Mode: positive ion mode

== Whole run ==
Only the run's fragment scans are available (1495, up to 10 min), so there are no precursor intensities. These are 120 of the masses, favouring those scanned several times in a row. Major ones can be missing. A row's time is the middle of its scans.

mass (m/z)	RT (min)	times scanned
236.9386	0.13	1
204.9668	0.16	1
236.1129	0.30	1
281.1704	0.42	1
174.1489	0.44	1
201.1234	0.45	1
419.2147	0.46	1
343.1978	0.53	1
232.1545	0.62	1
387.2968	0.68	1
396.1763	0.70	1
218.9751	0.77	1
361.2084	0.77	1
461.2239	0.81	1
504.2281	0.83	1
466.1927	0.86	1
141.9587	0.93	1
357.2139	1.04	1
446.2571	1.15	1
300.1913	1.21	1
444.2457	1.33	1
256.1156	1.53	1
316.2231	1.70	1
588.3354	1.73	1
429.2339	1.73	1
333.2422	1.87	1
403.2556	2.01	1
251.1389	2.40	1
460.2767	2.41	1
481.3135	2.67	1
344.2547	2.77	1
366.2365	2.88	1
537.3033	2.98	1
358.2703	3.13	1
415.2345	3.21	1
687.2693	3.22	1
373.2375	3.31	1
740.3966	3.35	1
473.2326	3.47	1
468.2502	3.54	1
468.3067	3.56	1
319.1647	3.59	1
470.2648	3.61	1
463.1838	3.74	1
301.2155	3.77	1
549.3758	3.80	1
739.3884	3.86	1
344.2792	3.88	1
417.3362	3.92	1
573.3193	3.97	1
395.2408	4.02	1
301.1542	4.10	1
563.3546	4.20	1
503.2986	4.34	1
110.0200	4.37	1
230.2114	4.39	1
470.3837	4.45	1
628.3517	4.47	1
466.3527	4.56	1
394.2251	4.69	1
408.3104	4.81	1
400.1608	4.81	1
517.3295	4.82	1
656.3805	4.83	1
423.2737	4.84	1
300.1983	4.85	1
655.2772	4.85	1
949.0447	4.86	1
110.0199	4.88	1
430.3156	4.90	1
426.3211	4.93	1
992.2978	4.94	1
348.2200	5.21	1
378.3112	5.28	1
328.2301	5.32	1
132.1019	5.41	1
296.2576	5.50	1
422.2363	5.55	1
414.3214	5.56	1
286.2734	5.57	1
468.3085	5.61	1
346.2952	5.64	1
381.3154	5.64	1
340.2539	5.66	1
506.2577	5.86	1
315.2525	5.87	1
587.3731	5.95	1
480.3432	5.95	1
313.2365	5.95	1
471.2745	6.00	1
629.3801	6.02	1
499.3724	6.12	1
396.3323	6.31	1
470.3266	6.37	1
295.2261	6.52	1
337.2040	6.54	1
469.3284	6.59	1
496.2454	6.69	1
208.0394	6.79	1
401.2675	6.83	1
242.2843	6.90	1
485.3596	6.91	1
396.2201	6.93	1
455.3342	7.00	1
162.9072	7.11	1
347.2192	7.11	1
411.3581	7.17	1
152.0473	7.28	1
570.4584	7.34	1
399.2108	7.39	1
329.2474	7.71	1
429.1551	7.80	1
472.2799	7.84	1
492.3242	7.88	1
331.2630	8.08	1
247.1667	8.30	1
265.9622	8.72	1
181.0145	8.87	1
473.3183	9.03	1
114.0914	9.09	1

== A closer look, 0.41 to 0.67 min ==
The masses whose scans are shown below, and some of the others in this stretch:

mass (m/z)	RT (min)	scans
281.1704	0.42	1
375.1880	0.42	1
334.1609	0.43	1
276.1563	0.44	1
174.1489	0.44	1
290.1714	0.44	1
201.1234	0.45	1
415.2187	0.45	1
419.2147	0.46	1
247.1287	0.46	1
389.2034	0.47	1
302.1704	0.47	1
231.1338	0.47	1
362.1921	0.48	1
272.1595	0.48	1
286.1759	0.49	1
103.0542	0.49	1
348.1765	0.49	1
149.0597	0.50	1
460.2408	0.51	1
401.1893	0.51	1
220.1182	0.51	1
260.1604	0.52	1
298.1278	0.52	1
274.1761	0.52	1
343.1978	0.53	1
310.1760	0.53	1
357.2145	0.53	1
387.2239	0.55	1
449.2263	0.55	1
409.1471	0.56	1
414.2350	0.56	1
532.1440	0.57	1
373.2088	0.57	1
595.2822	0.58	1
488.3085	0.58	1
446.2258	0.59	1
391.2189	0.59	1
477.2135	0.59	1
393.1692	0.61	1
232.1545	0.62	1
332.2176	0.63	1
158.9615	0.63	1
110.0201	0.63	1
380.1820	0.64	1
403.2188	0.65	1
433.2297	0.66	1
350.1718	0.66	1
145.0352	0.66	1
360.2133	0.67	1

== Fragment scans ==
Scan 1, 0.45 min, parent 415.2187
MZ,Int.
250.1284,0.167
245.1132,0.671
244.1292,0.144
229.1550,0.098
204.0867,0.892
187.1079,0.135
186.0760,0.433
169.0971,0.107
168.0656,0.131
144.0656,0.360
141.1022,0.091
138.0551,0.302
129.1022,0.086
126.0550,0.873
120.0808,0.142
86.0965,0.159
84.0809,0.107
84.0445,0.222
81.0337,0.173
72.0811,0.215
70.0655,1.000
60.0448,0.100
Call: Ion C18H31N4O7+, likely [M+H]+ of C18H30N4O7; structure open.
Fragment ions: 250.1284: C10H20NO6+ loss of C8H11N3O; 245.1132: C10H17N2O5+ loss of C8H14N2O2; 244.1292: C10H18N3O4+ loss of C8H13NO3; 229.1550: C11H21N2O3+ loss of C7H10N2O4; 204.0867: C8H14NO5+; 187.1079: C8H15N2O3+; 186.0760: C8H12NO4+; 169.0971: C8H13N2O2+; 168.0656: C8H10NO3+; 144.0656: C6H10NO3+; 141.1022: C7H13N2O+; 138.0551: C7H8NO2+; 129.1022: C6H13N2O+; 126.0550: C6H8NO2+; 120.0808: C8H10N+; 86.0965: C5H12N+; 84.0809: C5H10N+; 84.0445: C4H6NO+; 81.0337: C5H5O+; 72.0811: C4H10N+; 70.0655: C4H8N+; 60.0448: C2H6NO+

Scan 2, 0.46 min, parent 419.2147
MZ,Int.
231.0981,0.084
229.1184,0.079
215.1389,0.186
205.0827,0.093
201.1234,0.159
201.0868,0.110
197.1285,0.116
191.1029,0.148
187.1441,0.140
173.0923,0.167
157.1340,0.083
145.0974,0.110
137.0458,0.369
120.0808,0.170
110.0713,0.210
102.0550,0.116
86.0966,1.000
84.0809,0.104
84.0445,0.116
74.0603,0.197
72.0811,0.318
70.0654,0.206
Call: Ion C17H31N4O8+, likely [M+H]+ of C17H30N4O8; structure open. This scan alone may not settle the call.
Fragment ions: 231.0981: C9H15N2O5+ loss of C8H16N2O3; 229.1184: C10H17N2O4+ loss of C7H14N2O4; 215.1389: C10H19N2O3+; 205.0827: C7H13N2O5+; 201.1234: C9H17N2O3+; 201.0868: C8H13N2O4+; 197.1285: C10H17N2O2+; 191.1029: C7H15N2O4+; 187.1441: C9H19N2O2+; 173.0923: C7H13N2O3+; 157.1340: C8H17N2O+; 145.0974: C6H13N2O2+; 137.0458: C5H5N4O+; 120.0808: C8H10N+; 110.0713: C5H8N3+; 102.0550: C4H8NO2+; 86.0966: C5H12N+; 84.0809: C5H10N+; 84.0445: C4H6NO+; 74.0603: C3H8NO+; 72.0811: C4H10N+; 70.0654: C4H8N+

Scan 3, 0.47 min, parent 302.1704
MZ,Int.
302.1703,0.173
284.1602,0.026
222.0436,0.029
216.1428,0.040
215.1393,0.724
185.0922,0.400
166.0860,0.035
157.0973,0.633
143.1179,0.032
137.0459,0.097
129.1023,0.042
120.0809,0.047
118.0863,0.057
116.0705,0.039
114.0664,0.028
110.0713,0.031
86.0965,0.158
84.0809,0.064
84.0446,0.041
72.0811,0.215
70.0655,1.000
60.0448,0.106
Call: Likely Ser-Pro-Val, CC(C)C(NC(=O)C1CCCN1C(=O)C(N)CO)C(=O)O or a close isomer (C13H23N3O5, [M+H]+).
Fragment ions: 302.1703: precursor; 215.1393: C10H19N2O3+ loss of C3H5NO2; 185.0922: C8H13N2O3+ loss of C5H11NO2; 157.0973: C7H13N2O2+ loss of C6H11NO3; 129.1023: C6H13N2O+ loss of C7H11NO4; 120.0809: C8H10N+ loss of C5H14N2O5; 118.0863: C5H12NO2+ loss of C8H12N2O3; 86.0965: C5H12N+; 84.0809: C5H10N+; 84.0446: C4H6NO+; 72.0811: C4H10N+; 70.0655: C4H8N+; 60.0448: C2H6NO+

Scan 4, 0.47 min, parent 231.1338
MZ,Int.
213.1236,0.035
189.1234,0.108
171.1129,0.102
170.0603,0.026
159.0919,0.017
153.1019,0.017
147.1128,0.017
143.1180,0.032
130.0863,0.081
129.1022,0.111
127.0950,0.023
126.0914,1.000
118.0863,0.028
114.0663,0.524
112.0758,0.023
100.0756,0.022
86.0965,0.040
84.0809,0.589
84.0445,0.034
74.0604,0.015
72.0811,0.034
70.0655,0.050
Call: [M+H]+ of C10H18N2O4, probably N,N'-Diacetyl-lysine, CC(=O)NCCCCC(NC(C)=O)C(=O)O. Likely class: Carboxylic acids and derivatives.
Chance of each structure for C10H18N2O4 [M+H]+: N,N'-Diacetyl-lysine, CC(=O)NCCCCC(NC(C)=O)C(=O)O, p=0.76; other, p=0.24
Fragment ions: 189.1234: C8H17N2O3+ loss of C2H2O; 171.1129: C8H15N2O2+ loss of C2H4O2; 130.0863: C6H12NO2+ loss of C4H7NO2; 129.1022: C6H13N2O+ loss of C4H6O3; 126.0914: C7H12NO+ loss of C3H7NO3; 86.0965: C5H12N+ loss of C5H7NO4; 84.0809: C5H10N+ loss of C5H9NO4; 70.0655: C4H8N+ loss of C6H11NO4

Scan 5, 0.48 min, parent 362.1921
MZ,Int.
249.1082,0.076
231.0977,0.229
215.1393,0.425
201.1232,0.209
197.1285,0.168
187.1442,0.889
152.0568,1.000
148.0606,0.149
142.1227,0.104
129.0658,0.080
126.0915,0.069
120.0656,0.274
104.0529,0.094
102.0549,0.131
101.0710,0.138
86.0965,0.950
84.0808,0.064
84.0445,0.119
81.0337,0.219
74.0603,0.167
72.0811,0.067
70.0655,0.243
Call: Ion C15H28N3O7+, likely [M+H]+ of C15H27N3O7; structure open. Likely class: Polypeptides.
Chance of each structure for C15H27N3O7 [M+H]+: Leu-Thr-Glu, CC(C)CC(N)C(=O)NC(C(=O)NC(CCC(=O)O)C(=O)O)C(C)O, p=0.12; Ile-Thr-Glu, CCC(C)C(N)C(=O)NC(C(=O)NC(CCC(=O)O)C(=O)O)C(C)O, p=0.09; other, p=0.79
Fragment ions: 249.1082: C9H17N2O6+ loss of C6H11NO; 231.0977: C9H15N2O5+ loss of C6H13NO2; 215.1393: C10H19N2O3+ loss of C5H9NO4; 201.1232: C9H17N2O3+ loss of C6H11NO4; 197.1285: C10H17N2O2+ loss of C5H11NO5; 187.1442: C9H19N2O2+ loss of C6H9NO5; 148.0606: C5H10NO4+; 142.1227: C8H16NO+; 129.0658: C5H9N2O2+; 126.0915: C7H12NO+; 120.0656: C4H10NO3+; 102.0549: C4H8NO2+; 101.0710: C4H9N2O+; 86.0965: C5H12N+; 84.0808: C5H10N+; 84.0445: C4H6NO+; 81.0337: C5H5O+; 74.0603: C3H8NO+; 72.0811: C4H10N+; 70.0655: C4H8N+

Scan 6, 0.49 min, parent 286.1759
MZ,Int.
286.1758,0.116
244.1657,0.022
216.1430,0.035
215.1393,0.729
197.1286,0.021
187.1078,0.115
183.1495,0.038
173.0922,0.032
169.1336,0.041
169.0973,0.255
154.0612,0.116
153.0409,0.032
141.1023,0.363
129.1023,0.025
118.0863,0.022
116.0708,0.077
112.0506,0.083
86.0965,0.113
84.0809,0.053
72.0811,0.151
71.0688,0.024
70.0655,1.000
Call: [M+H]+ of C13H23N3O4; a weak lead is Ala-Pro-Val, CC(N)C(=O)N1CCCC1C(=O)NC(C(=O)O)C(C)C or something close to it.
Fragment ions: 286.1758: precursor; 215.1393: C10H19N2O3+ loss of C3H5NO; 187.1078: C8H15N2O3+ loss of C5H9NO; 169.1336: C9H17N2O+ loss of C4H7NO3; 169.0973: C8H13N2O2+ loss of C5H11NO2; 154.0612: C6H8N3O2+ loss of C7H16O2; 141.1023: C7H13N2O+ loss of C6H11NO3; 116.0708: C5H10NO2+ loss of C8H14N2O2; 112.0506: C4H6N3O+ loss of C9H18O3; 86.0965: C5H12N+; 84.0809: C5H10N+; 72.0811: C4H10N+; 70.0655: C4H8N+

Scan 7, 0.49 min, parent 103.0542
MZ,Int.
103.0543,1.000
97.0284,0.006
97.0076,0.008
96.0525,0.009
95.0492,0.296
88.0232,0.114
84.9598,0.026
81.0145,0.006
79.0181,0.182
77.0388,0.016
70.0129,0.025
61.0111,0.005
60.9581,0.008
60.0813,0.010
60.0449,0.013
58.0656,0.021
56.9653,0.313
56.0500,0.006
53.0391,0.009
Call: Tentative composition C8H7+. May be an in-source fragment.

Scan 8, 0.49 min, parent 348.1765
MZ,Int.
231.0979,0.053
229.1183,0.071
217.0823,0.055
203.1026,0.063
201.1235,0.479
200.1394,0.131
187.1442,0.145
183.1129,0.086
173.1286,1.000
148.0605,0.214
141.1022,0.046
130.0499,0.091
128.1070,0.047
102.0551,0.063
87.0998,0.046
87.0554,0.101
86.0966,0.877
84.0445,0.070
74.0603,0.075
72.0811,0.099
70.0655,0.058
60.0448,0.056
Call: Ion C14H26N3O7+, likely [M+H]+ of C14H25N3O7; structure open. Likely class: Polypeptides.
Chance of each structure for C14H25N3O7 [M+H]+: Leu-Ser-Glu, CC(C)CC(N)C(=O)NC(CO)C(=O)NC(CCC(=O)O)C(=O)O, p=0.17; other, p=0.83
Fragment ions: 231.0979: C9H15N2O5+ loss of C5H11NO2; 229.1183: C10H17N2O4+ loss of C4H9NO3; 217.0823: C8H13N2O5+ loss of C6H13NO2; 203.1026: C8H15N2O4+ loss of C6H11NO3; 201.1235: C9H17N2O3+ loss of C5H9NO4; 200.1394: C9H18N3O2+ loss of C5H8O5; 187.1442: C9H19N2O2+ loss of C5H7NO5; 183.1129: C9H15N2O2+ loss of C5H11NO5; 173.1286: C8H17N2O2+ loss of C6H9NO5; 148.0605: C5H10NO4+; 141.1022: C7H13N2O+; 130.0499: C5H8NO3+; 128.1070: C7H14NO+; 102.0551: C4H8NO2+; 87.0554: C3H7N2O+; 86.0966: C5H12N+; 84.0445: C4H6NO+; 74.0603: C3H8NO+; 72.0811: C4H10N+; 70.0655: C4H8N+; 60.0448: C2H6NO+

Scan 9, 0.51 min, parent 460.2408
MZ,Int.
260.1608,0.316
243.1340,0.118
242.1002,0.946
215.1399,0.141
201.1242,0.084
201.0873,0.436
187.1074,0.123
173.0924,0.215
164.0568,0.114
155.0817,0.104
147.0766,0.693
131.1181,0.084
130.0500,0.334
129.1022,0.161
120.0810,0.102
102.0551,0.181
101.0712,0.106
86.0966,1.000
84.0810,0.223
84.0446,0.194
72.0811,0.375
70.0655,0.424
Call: Ion C19H34N5O8+, likely [M+H]+ of C19H33N5O8; structure open.
Fragment ions: 260.1608: C11H22N3O4+; 243.1340: C11H19N2O4+; 215.1399: C10H19N2O3+; 201.1242: C9H17N2O3+; 201.0873: C8H13N2O4+; 187.1074: C8H15N2O3+; 173.0924: C7H13N2O3+; 164.0568: C6H6N5O+; 155.0817: C7H11N2O2+; 147.0766: C5H11N2O3+; 131.1181: C6H15N2O+; 130.0500: C5H8NO3+; 129.1022: C6H13N2O+; 120.0810: C8H10N+; 102.0551: C4H8NO2+; 101.0712: C4H9N2O+; 86.0966: C5H12N+; 84.0810: C5H10N+; 84.0446: C4H6NO+; 72.0811: C4H10N+; 70.0655: C4H8N+

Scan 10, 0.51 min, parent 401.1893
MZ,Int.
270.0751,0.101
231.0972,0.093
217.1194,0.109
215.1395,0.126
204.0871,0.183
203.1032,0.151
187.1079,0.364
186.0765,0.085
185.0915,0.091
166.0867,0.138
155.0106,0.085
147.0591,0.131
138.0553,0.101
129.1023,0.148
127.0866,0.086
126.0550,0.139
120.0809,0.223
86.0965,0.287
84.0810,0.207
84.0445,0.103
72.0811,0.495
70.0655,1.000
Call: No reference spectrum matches. No formula scored well. Small ions: 166.0867 C9H12NO2+, 138.0553 C7H8NO2+, 129.1023 C6H13N2O+, 127.0866 C6H11N2O+, 126.0550 C6H8NO2+, 120.0809 C8H10N+, 86.0965 C5H12N+, 84.0810 C5H10N+, 84.0445 C4H6NO+, 72.0811 C4H10N+, 70.0655 C4H8N+.

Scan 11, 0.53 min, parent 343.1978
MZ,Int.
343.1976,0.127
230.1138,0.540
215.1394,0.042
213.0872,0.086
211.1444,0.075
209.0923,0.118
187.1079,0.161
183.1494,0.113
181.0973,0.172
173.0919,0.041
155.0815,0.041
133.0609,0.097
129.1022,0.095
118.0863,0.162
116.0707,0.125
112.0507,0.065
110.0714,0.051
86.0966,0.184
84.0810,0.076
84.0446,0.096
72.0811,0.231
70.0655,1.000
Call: Ion C15H27N4O5+, likely [M+H]+ of C15H26N4O5; structure open.
Fragment ions: 343.1976: precursor; 230.1138: C9H16N3O4+ loss of C6H11NO; 215.1394: C10H19N2O3+ loss of C5H8N2O2; 213.0872: C9H13N2O4+ loss of C6H14N2O; 211.1444: C11H19N2O2+ loss of C4H8N2O3; 209.0923: C10H13N2O3+ loss of C5H14N2O2; 187.1079: C8H15N2O3+ loss of C7H12N2O2; 183.1494: C10H19N2O+ loss of C5H8N2O4; 181.0973: C9H13N2O2+ loss of C6H14N2O3; 173.0919: C7H13N2O3+ loss of C8H14N2O2; 155.0815: C7H11N2O2+ loss of C8H16N2O3; 133.0609: C4H9N2O3+; 129.1022: C6H13N2O+; 118.0863: C5H12NO2+; 116.0707: C5H10NO2+; 112.0507: C4H6N3O+; 110.0714: C5H8N3+; 86.0966: C5H12N+; 84.0810: C5H10N+; 84.0446: C4H6NO+; 72.0811: C4H10N+; 70.0655: C4H8N+

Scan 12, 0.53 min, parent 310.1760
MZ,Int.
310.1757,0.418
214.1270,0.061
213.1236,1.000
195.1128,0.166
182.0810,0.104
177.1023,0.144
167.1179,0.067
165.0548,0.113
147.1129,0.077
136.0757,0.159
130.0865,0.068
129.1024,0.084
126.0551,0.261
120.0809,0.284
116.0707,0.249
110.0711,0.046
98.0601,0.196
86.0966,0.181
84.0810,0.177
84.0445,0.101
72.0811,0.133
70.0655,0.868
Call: [M+H]+ of C15H23N3O4; a weak lead is Pro-Pro-Pro, O=C(O)C1CCCN1C(=O)C1CCCN1C(=O)C1CCCN1 or something close to it. Likely class: Polypeptides.
Fragment ions: 310.1757: precursor; 213.1236: C10H17N2O3+ loss of C5H7NO; 195.1128: C10H15N2O2+ loss of C5H9NO2; 182.0810: C9H12NO3+ loss of C6H12N2O; 177.1023: C10H13N2O+ loss of C5H11NO3; 167.1179: C9H15N2O+ loss of C6H9NO3; 165.0548: C9H9O3+ loss of C6H15N3O; 147.1129: C6H15N2O2+ loss of C9H9NO2; 136.0757: C8H10NO+ loss of C7H14N2O3; 130.0865: C6H12NO2+ loss of C9H12N2O2; 129.1024: C6H13N2O+ loss of C9H11NO3; 126.0551: C6H8NO2+ loss of C9H16N2O2; 120.0809: C8H10N+ loss of C7H14N2O4; 116.0707: C5H10NO2+ loss of C10H14N2O2; 110.0711: C5H8N3+; 98.0601: C5H8NO+; 86.0966: C5H12N+; 84.0810: C5H10N+; 84.0445: C4H6NO+; 72.0811: C4H10N+; 70.0655: C4H8N+

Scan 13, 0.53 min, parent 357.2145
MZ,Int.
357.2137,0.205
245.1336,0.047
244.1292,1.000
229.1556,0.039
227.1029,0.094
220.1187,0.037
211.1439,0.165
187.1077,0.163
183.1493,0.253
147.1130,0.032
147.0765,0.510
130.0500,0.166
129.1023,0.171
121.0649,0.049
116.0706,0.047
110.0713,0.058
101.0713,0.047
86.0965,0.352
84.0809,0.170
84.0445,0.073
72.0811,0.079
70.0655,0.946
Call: Ion C16H29N4O5+, likely [M+H]+ of C16H28N4O5; structure open.
Chance of each structure for C16H28N4O5 [M+H]+: Leu-Pro-Gln, CC(C)CC(N)C(=O)N1CCCC1C(=O)NC(CCC(N)=O)C(=O)O, p=0.15; Ile-Pro-Gln, CCC(C)C(N)C(=O)N1CCCC1C(=O)NC(CCC(N)=O)C(=O)O, p=0.12; other, p=0.73
Fragment ions: 357.2137: precursor; 244.1292: C10H18N3O4+ loss of C6H11NO; 227.1029: C10H15N2O4+ loss of C6H14N2O; 211.1439: C11H19N2O2+ loss of C5H10N2O3; 187.1077: C8H15N2O3+ loss of C8H14N2O2; 183.1493: C10H19N2O+ loss of C6H10N2O4; 147.0765: C5H11N2O3+; 130.0500: C5H8NO3+; 129.1023: C6H13N2O+; 121.0649: C8H9O+; 116.0706: C5H10NO2+; 110.0713: C5H8N3+; 101.0713: C4H9N2O+; 86.0965: C5H12N+; 84.0809: C5H10N+; 84.0445: C4H6NO+; 72.0811: C4H10N+; 70.0655: C4H8N+

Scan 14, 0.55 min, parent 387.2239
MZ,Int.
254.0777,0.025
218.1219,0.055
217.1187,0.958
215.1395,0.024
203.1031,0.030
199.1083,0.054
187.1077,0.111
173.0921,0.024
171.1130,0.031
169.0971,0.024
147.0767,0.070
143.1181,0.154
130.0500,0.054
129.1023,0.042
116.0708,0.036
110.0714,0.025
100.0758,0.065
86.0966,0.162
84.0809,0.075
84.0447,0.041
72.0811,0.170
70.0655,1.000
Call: Ion C17H31N4O6+, likely [M+H]+ of C17H30N4O6; structure open. Likely class: Polypeptides.
Chance of each structure for C17H30N4O6 [M+H]+: CCC(C)C(NC(=O)CN)C(=O)N1CCCC1C(=O)NC(C(=O)O)C(C)O (in silico), p=0.07; CC(C)CC(NC(=O)CN)C(=O)N1CCCC1C(=O)NC(C(=O)O)C(C)O (in silico), p=0.03; other, p=0.90
Fragment ions: 217.1187: C9H17N2O4+ loss of C8H14N2O2; 199.1083: C9H15N2O3+ loss of C8H16N2O3; 187.1077: C8H15N2O3+; 147.0767: C5H11N2O3+; 143.1181: C7H15N2O+; 130.0500: C5H8NO3+; 129.1023: C6H13N2O+; 100.0758: C5H10NO+; 86.0966: C5H12N+; 84.0809: C5H10N+; 84.0447: C4H6NO+; 72.0811: C4H10N+; 70.0655: C4H8N+

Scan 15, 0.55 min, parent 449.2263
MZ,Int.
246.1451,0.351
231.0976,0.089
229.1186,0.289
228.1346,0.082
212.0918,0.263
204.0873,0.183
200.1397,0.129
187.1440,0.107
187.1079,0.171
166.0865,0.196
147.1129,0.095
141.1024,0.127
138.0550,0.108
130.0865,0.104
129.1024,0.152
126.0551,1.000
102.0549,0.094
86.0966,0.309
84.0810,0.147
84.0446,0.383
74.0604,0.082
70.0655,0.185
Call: Ion C18H33N4O9+, likely [M+H]+ of C18H32N4O9; structure open.
Chance of each structure for C18H32N4O9 [M+H]+: CCC(C)C(NC(=O)C(N)CC(=O)NC1OC(CO)C(O)C(O)C1NC(C)=O)C(=O)O (in silico), p=0.09; CC(=O)NC1C(NC(=O)CC(N)C(=O)NC(CC(C)C)C(=O)O)OC(CO)C(O)C1O (in silico), p=0.03; other, p=0.88
Fragment ions: 246.1451: C10H20N3O4+; 231.0976: C9H15N2O5+; 229.1186: C10H17N2O4+; 228.1346: C10H18N3O3+; 212.0918: C10H14NO4+; 204.0873: C8H14NO5+; 200.1397: C9H18N3O2+; 187.1440: C9H19N2O2+; 187.1079: C8H15N2O3+; 166.0865: C9H12NO2+; 147.1129: C6H15N2O2+; 141.1024: C7H13N2O+; 138.0550: C7H8NO2+; 130.0865: C6H12NO2+; 129.1024: C6H13N2O+; 126.0551: C6H8NO2+; 102.0549: C4H8NO2+; 86.0966: C5H12N+; 84.0810: C5H10N+; 84.0446: C4H6NO+; 74.0604: C3H8NO+; 70.0655: C4H8N+

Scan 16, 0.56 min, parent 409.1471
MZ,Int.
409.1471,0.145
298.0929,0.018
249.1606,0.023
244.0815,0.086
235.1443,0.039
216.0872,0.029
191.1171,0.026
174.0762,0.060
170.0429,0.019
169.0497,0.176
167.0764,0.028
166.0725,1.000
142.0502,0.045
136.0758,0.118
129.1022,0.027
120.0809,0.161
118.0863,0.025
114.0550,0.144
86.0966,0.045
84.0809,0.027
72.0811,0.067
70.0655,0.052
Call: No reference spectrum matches. Candidate ion formulas, none certain: C16H21N6O7+ 0.45. Small ions: 166.0725 C6H8N5O+, 136.0758 C8H10NO+, 120.0809 C8H10N+, 114.0550 C5H8NO2+, 72.0811 C4H10N+, 70.0655 C4H8N+.

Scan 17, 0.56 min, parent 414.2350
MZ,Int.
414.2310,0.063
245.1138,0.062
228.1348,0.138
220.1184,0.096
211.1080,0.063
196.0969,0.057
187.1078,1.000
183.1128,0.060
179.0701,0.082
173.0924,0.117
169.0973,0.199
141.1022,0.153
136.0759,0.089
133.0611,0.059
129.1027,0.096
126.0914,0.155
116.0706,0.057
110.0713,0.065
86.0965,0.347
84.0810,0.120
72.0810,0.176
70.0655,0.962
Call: Ion C18H32N5O6+, likely [M+H]+ of C18H31N5O6; structure open.
Fragment ions: 414.2310: precursor; 245.1138: C10H17N2O5+ loss of C8H15N3O; 228.1348: C10H18N3O3+ loss of C8H14N2O3; 220.1184: C9H18NO5+ loss of C9H14N4O; 211.1080: C10H15N2O3+; 196.0969: C10H14NO3+; 187.1078: C8H15N2O3+; 183.1128: C9H15N2O2+; 179.0701: C10H11O3+; 173.0924: C7H13N2O3+; 169.0973: C8H13N2O2+; 141.1022: C7H13N2O+; 136.0759: C8H10NO+; 133.0611: C4H9N2O3+; 129.1027: C6H13N2O+; 126.0914: C7H12NO+; 116.0706: C5H10NO2+; 110.0713: C5H8N3+; 86.0965: C5H12N+; 84.0810: C5H10N+; 72.0810: C4H10N+; 70.0655: C4H8N+

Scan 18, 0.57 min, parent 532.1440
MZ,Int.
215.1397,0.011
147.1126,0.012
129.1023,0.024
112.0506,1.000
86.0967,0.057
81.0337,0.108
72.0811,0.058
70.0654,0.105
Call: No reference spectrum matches. No formula scored well. Small ions: 112.0506 C4H6N3O+, 86.0967 C5H12N+, 81.0337 C5H5O+, 72.0811 C4H10N+, 70.0654 C4H8N+.

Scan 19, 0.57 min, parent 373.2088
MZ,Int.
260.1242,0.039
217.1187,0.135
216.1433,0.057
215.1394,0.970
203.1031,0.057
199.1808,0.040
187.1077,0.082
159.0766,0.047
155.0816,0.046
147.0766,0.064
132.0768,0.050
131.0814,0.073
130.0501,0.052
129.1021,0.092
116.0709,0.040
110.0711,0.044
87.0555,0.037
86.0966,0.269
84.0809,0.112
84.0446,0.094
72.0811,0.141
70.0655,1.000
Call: Ion C16H29N4O6+, likely [M+H]+ of C16H28N4O6; structure open. Likely class: Polypeptides.
Chance of each structure for C16H28N4O6 [M+H]+: CC(NC(=O)C(N)CO)C(=O)N1CCCC1C(=O)NC(C(=O)O)C(C)C (in silico), p=0.06; CC(N)C(=O)NC(CO)C(=O)N1CCCC1C(=O)NC(C(=O)O)C(C)C (in silico), p=0.06; other, p=0.88
Fragment ions: 217.1187: C9H17N2O4+ loss of C7H12N2O2; 215.1394: C10H19N2O3+ loss of C6H10N2O3; 203.1031: C8H15N2O4+ loss of C8H14N2O2; 187.1077: C8H15N2O3+ loss of C8H14N2O3; 159.0766: C6H11N2O3+; 155.0816: C7H11N2O2+; 147.0766: C5H11N2O3+; 132.0768: C4H10N3O2+; 131.0814: C5H11N2O2+; 130.0501: C5H8NO3+; 129.1021: C6H13N2O+; 110.0711: C5H8N3+; 86.0966: C5H12N+; 84.0809: C5H10N+; 84.0446: C4H6NO+; 72.0811: C4H10N+; 70.0655: C4H8N+

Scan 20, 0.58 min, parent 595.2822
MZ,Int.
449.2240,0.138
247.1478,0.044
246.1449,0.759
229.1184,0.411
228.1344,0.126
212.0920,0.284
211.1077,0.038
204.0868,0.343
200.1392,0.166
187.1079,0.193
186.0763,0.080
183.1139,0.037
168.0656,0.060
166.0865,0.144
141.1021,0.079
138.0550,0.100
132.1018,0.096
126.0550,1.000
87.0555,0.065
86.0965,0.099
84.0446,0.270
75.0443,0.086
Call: Ion C24H43N4O13+, likely [M+H]+ of C24H42N4O13; structure open.
Fragment ions: 449.2240: C18H33N4O9+ loss of C6H10O4; 246.1449: C10H20N3O4+; 229.1184: C10H17N2O4+; 228.1344: C10H18N3O3+; 212.0920: C10H14NO4+; 204.0868: C8H14NO5+; 200.1392: C9H18N3O2+; 187.1079: C8H15N2O3+; 186.0763: C8H12NO4+; 168.0656: C8H10NO3+; 166.0865: C9H12NO2+; 141.1021: C7H13N2O+; 138.0550: C7H8NO2+; 132.1018: C6H14NO2+; 126.0550: C6H8NO2+; 87.0555: C3H7N2O+; 86.0965: C5H12N+; 84.0446: C4H6NO+; 75.0443: C3H7O2+

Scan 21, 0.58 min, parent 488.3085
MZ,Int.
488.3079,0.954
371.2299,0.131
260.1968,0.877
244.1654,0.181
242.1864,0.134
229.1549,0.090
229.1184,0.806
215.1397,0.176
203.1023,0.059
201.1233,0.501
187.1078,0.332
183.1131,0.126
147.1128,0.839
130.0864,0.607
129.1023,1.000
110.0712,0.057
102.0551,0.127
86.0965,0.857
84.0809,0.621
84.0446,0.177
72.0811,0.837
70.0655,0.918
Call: Ion C22H42N5O7+, likely [M+H]+ of C22H41N5O7; structure open. Likely class: Polypeptides.
Fragment ions: 488.3079: precursor; 371.2299: C17H31N4O5+ loss of C5H11NO2; 260.1968: C12H26N3O3+; 244.1654: C11H22N3O3+; 242.1864: C12H24N3O2+; 229.1549: C11H21N2O3+; 229.1184: C10H17N2O4+; 215.1397: C10H19N2O3+; 203.1023: C8H15N2O4+; 201.1233: C9H17N2O3+; 187.1078: C8H15N2O3+; 183.1131: C9H15N2O2+; 147.1128: C6H15N2O2+; 130.0864: C6H12NO2+; 129.1023: C6H13N2O+; 110.0712: C5H8N3+; 102.0551: C4H8NO2+; 86.0965: C5H12N+; 84.0809: C5H10N+; 84.0446: C4H6NO+; 72.0811: C4H10N+; 70.0655: C4H8N+

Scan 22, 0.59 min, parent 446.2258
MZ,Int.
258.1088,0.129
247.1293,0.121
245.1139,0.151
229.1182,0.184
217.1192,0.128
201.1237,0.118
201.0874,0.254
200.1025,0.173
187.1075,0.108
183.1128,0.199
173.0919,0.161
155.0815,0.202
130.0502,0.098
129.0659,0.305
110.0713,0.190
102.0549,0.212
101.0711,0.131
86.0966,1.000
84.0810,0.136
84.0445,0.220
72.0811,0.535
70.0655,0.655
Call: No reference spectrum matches. No formula scored well. Small ions: 173.0919 C7H13N2O3+, 155.0815 C7H11N2O2+, 130.0502 C5H8NO3+, 129.0659 C5H9N2O2+, 110.0713 C5H8N3+, 102.0549 C4H8NO2+, 101.0711 C4H9N2O+, 86.0966 C5H12N+, 84.0810 C5H10N+, 84.0445 C4H6NO+, 72.0811 C4H10N+, 70.0655 C4H8N+.

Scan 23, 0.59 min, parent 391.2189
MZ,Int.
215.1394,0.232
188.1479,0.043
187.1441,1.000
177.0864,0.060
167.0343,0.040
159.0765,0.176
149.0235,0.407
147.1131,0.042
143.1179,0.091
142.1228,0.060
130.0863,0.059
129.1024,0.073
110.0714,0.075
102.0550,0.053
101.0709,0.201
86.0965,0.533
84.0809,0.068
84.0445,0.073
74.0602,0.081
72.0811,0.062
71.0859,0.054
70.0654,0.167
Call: Ion C16H31N4O7+, likely [M+H]+ of C16H30N4O7; structure open. Likely class: Polypeptides.
Fragment ions: 215.1394: C10H19N2O3+ loss of C6H12N2O4; 187.1441: C9H19N2O2+; 177.0864: C6H13N2O4+; 159.0765: C6H11N2O3+; 149.0235: C8H5O3+; 147.1131: C6H15N2O2+; 143.1179: C7H15N2O+; 142.1228: C8H16NO+; 130.0863: C6H12NO2+; 129.1024: C6H13N2O+; 110.0714: C5H8N3+; 102.0550: C4H8NO2+; 101.0709: C4H9N2O+; 86.0965: C5H12N+; 84.0809: C5H10N+; 84.0445: C4H6NO+; 74.0602: C3H8NO+; 72.0811: C4H10N+; 71.0859: C5H11+; 70.0654: C4H8N+

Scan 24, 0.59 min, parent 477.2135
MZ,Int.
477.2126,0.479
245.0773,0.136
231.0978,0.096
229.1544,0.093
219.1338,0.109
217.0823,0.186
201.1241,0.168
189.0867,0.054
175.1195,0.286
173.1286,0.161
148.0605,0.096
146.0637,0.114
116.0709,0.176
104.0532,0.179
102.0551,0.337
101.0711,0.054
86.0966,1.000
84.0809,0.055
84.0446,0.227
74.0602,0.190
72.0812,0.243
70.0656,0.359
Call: Ion C18H33N6O7S+, likely [M+H]+ of C18H32N6O7S; structure open. Likely class: Polypeptides.
Chance of each structure for C18H32N6O7S [M+H]+: CSCCC(NC(C)=O)C(=O)NC(CCC(=O)O)C(=O)NC(CCCNC(=N)N)C(=O)O (in silico), p=0.19; other, p=0.81
Fragment ions: 477.2126: precursor; 231.0978: C9H15N2O5+; 229.1544: C11H21N2O3+; 219.1338: C9H19N2O4+; 217.0823: C8H13N2O5+; 201.1241: C9H17N2O3+; 189.0867: C7H13N2O4+; 175.1195: C6H15N4O2+; 173.1286: C8H17N2O2+; 148.0605: C5H10NO4+; 146.0637: C6H12NOS+; 116.0709: C5H10NO2+; 104.0532: C4H10NS+; 102.0551: C4H8NO2+; 101.0711: C4H9N2O+; 86.0966: C5H12N+; 84.0809: C5H10N+; 84.0446: C4H6NO+; 74.0602: C3H8NO+; 72.0812: C4H10N+; 70.0656: C4H8N+

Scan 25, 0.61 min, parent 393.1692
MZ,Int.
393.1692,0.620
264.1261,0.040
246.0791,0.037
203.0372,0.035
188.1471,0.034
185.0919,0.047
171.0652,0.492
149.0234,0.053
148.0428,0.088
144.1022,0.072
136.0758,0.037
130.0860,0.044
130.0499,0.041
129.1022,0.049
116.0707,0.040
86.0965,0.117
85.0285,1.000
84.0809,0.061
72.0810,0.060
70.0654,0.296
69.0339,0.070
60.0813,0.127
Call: Ion C16H29N2O7S+, likely [M+H]+ of C16H28N2O7S; structure open. Likely class: Carboxylic acids and derivatives. This scan alone may not settle the call.
Chance of each structure for C16H28N2O7S [M+H]+: CC(=O)NC(CSC(C)CC(=O)OC(CC(=O)[O-])C[N+](C)(C)C)C(=O)O (in silico), p=0.11; CC(=O)NC(CSCC(C)C(=O)OC(CC(=O)[O-])C[N+](C)(C)C)C(=O)O (in silico), p=0.03; other, p=0.86
Fragment ions: 393.1692: precursor; 185.0919: C8H13N2O3+; 171.0652: C8H11O4+; 149.0234: C8H5O3+; 148.0428: C5H10NO2S+; 144.1022: C7H14NO2+; 130.0860: C6H12NO2+; 130.0499: C5H8NO3+; 129.1022: C6H13N2O+; 116.0707: C5H10NO2+; 86.0965: C5H12N+; 85.0285: C4H5O2+; 84.0809: C5H10N+; 72.0810: C4H10N+; 70.0654: C4H8N+; 69.0339: C4H5O+; 60.0813: C3H10N+

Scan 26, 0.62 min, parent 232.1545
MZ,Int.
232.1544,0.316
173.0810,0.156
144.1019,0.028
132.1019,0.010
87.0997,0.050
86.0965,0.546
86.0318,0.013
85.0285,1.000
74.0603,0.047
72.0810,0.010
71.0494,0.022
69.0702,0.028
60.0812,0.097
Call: acylcarnitine; CAR 4:0; C11H21NO4; [M+H]+.
Fragment ions: 232.1544: precursor; 173.0810: C8H13O4+ loss of C3H9N; 86.0965: C5H12N+ loss of C6H10O4; 85.0285: C4H5O2+ loss of C7H17NO2; 74.0603: C3H8NO+ loss of C8H14O3; 60.0812: C3H10N+ loss of C8H12O4

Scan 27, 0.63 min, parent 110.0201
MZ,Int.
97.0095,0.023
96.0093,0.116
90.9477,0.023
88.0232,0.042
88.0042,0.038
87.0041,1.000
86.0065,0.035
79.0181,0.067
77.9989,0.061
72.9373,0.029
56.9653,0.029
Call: Likely inorganic or metal-containing ion.

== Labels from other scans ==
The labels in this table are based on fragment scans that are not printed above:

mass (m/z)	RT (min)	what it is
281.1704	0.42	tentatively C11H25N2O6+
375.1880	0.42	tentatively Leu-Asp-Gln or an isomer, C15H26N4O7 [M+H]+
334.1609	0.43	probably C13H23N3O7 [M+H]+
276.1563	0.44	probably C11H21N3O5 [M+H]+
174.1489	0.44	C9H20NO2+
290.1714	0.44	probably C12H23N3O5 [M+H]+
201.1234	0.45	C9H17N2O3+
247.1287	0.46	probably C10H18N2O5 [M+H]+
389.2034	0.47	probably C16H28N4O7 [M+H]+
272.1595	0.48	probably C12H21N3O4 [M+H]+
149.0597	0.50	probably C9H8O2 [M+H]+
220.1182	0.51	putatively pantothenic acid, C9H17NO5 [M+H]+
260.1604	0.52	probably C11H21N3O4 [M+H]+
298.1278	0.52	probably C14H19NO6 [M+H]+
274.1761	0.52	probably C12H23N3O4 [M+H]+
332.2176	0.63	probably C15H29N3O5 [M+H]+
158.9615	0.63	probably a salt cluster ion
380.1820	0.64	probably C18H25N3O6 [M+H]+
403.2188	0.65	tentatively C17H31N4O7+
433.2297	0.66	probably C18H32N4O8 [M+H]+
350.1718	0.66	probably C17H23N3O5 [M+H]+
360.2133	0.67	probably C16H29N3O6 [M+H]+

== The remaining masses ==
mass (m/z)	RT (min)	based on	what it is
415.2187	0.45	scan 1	probably C18H30N4O7 [M+H]+
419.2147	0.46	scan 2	probably C17H30N4O8 [M+H]+
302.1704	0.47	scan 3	likely Ser-Pro-Val or an isomer, C13H23N3O5 [M+H]+
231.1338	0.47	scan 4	likely N,N'-Diacetyl-lysine, C10H18N2O4 [M+H]+
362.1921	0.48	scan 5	probably C15H27N3O7 [M+H]+
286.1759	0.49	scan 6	tentatively Ala-Pro-Val or an isomer, C13H23N3O4 [M+H]+
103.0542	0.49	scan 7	tentatively C8H7+
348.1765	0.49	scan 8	probably C14H25N3O7 [M+H]+
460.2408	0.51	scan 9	probably C19H33N5O8 [M+H]+
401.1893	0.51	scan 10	not assigned
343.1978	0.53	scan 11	probably C15H26N4O5 [M+H]+
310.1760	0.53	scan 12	tentatively Pro-Pro-Pro or an isomer, C15H23N3O4 [M+H]+
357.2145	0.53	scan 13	probably C16H28N4O5 [M+H]+
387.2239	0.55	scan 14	probably C17H30N4O6 [M+H]+
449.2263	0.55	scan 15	probably C18H32N4O9 [M+H]+
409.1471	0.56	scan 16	not assigned
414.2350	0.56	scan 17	probably C18H31N5O6 [M+H]+
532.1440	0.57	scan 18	not assigned
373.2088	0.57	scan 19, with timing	probably [M+H-H2O]+ of the molecule that gives 391.2189 (C16H30N4O7)
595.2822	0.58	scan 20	probably C24H42N4O13 [M+H]+
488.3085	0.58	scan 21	probably C22H41N5O7 [M+H]+
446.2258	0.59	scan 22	not assigned
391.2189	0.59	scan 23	probably C16H30N4O7 [M+H]+
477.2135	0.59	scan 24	probably C18H32N6O7S [M+H]+
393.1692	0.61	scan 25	probably C16H28N2O7S [M+H]+
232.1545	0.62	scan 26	CAR 4:0, C11H21NO4 [M+H]+
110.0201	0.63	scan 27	probably an inorganic or metal-containing ion
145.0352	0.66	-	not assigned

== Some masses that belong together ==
- At 0.59 min, 2 masses probably come from one molecule, C16H30N4O7: 391.2189 [M+H]+ and 373.2088 [M+H-H2O]+.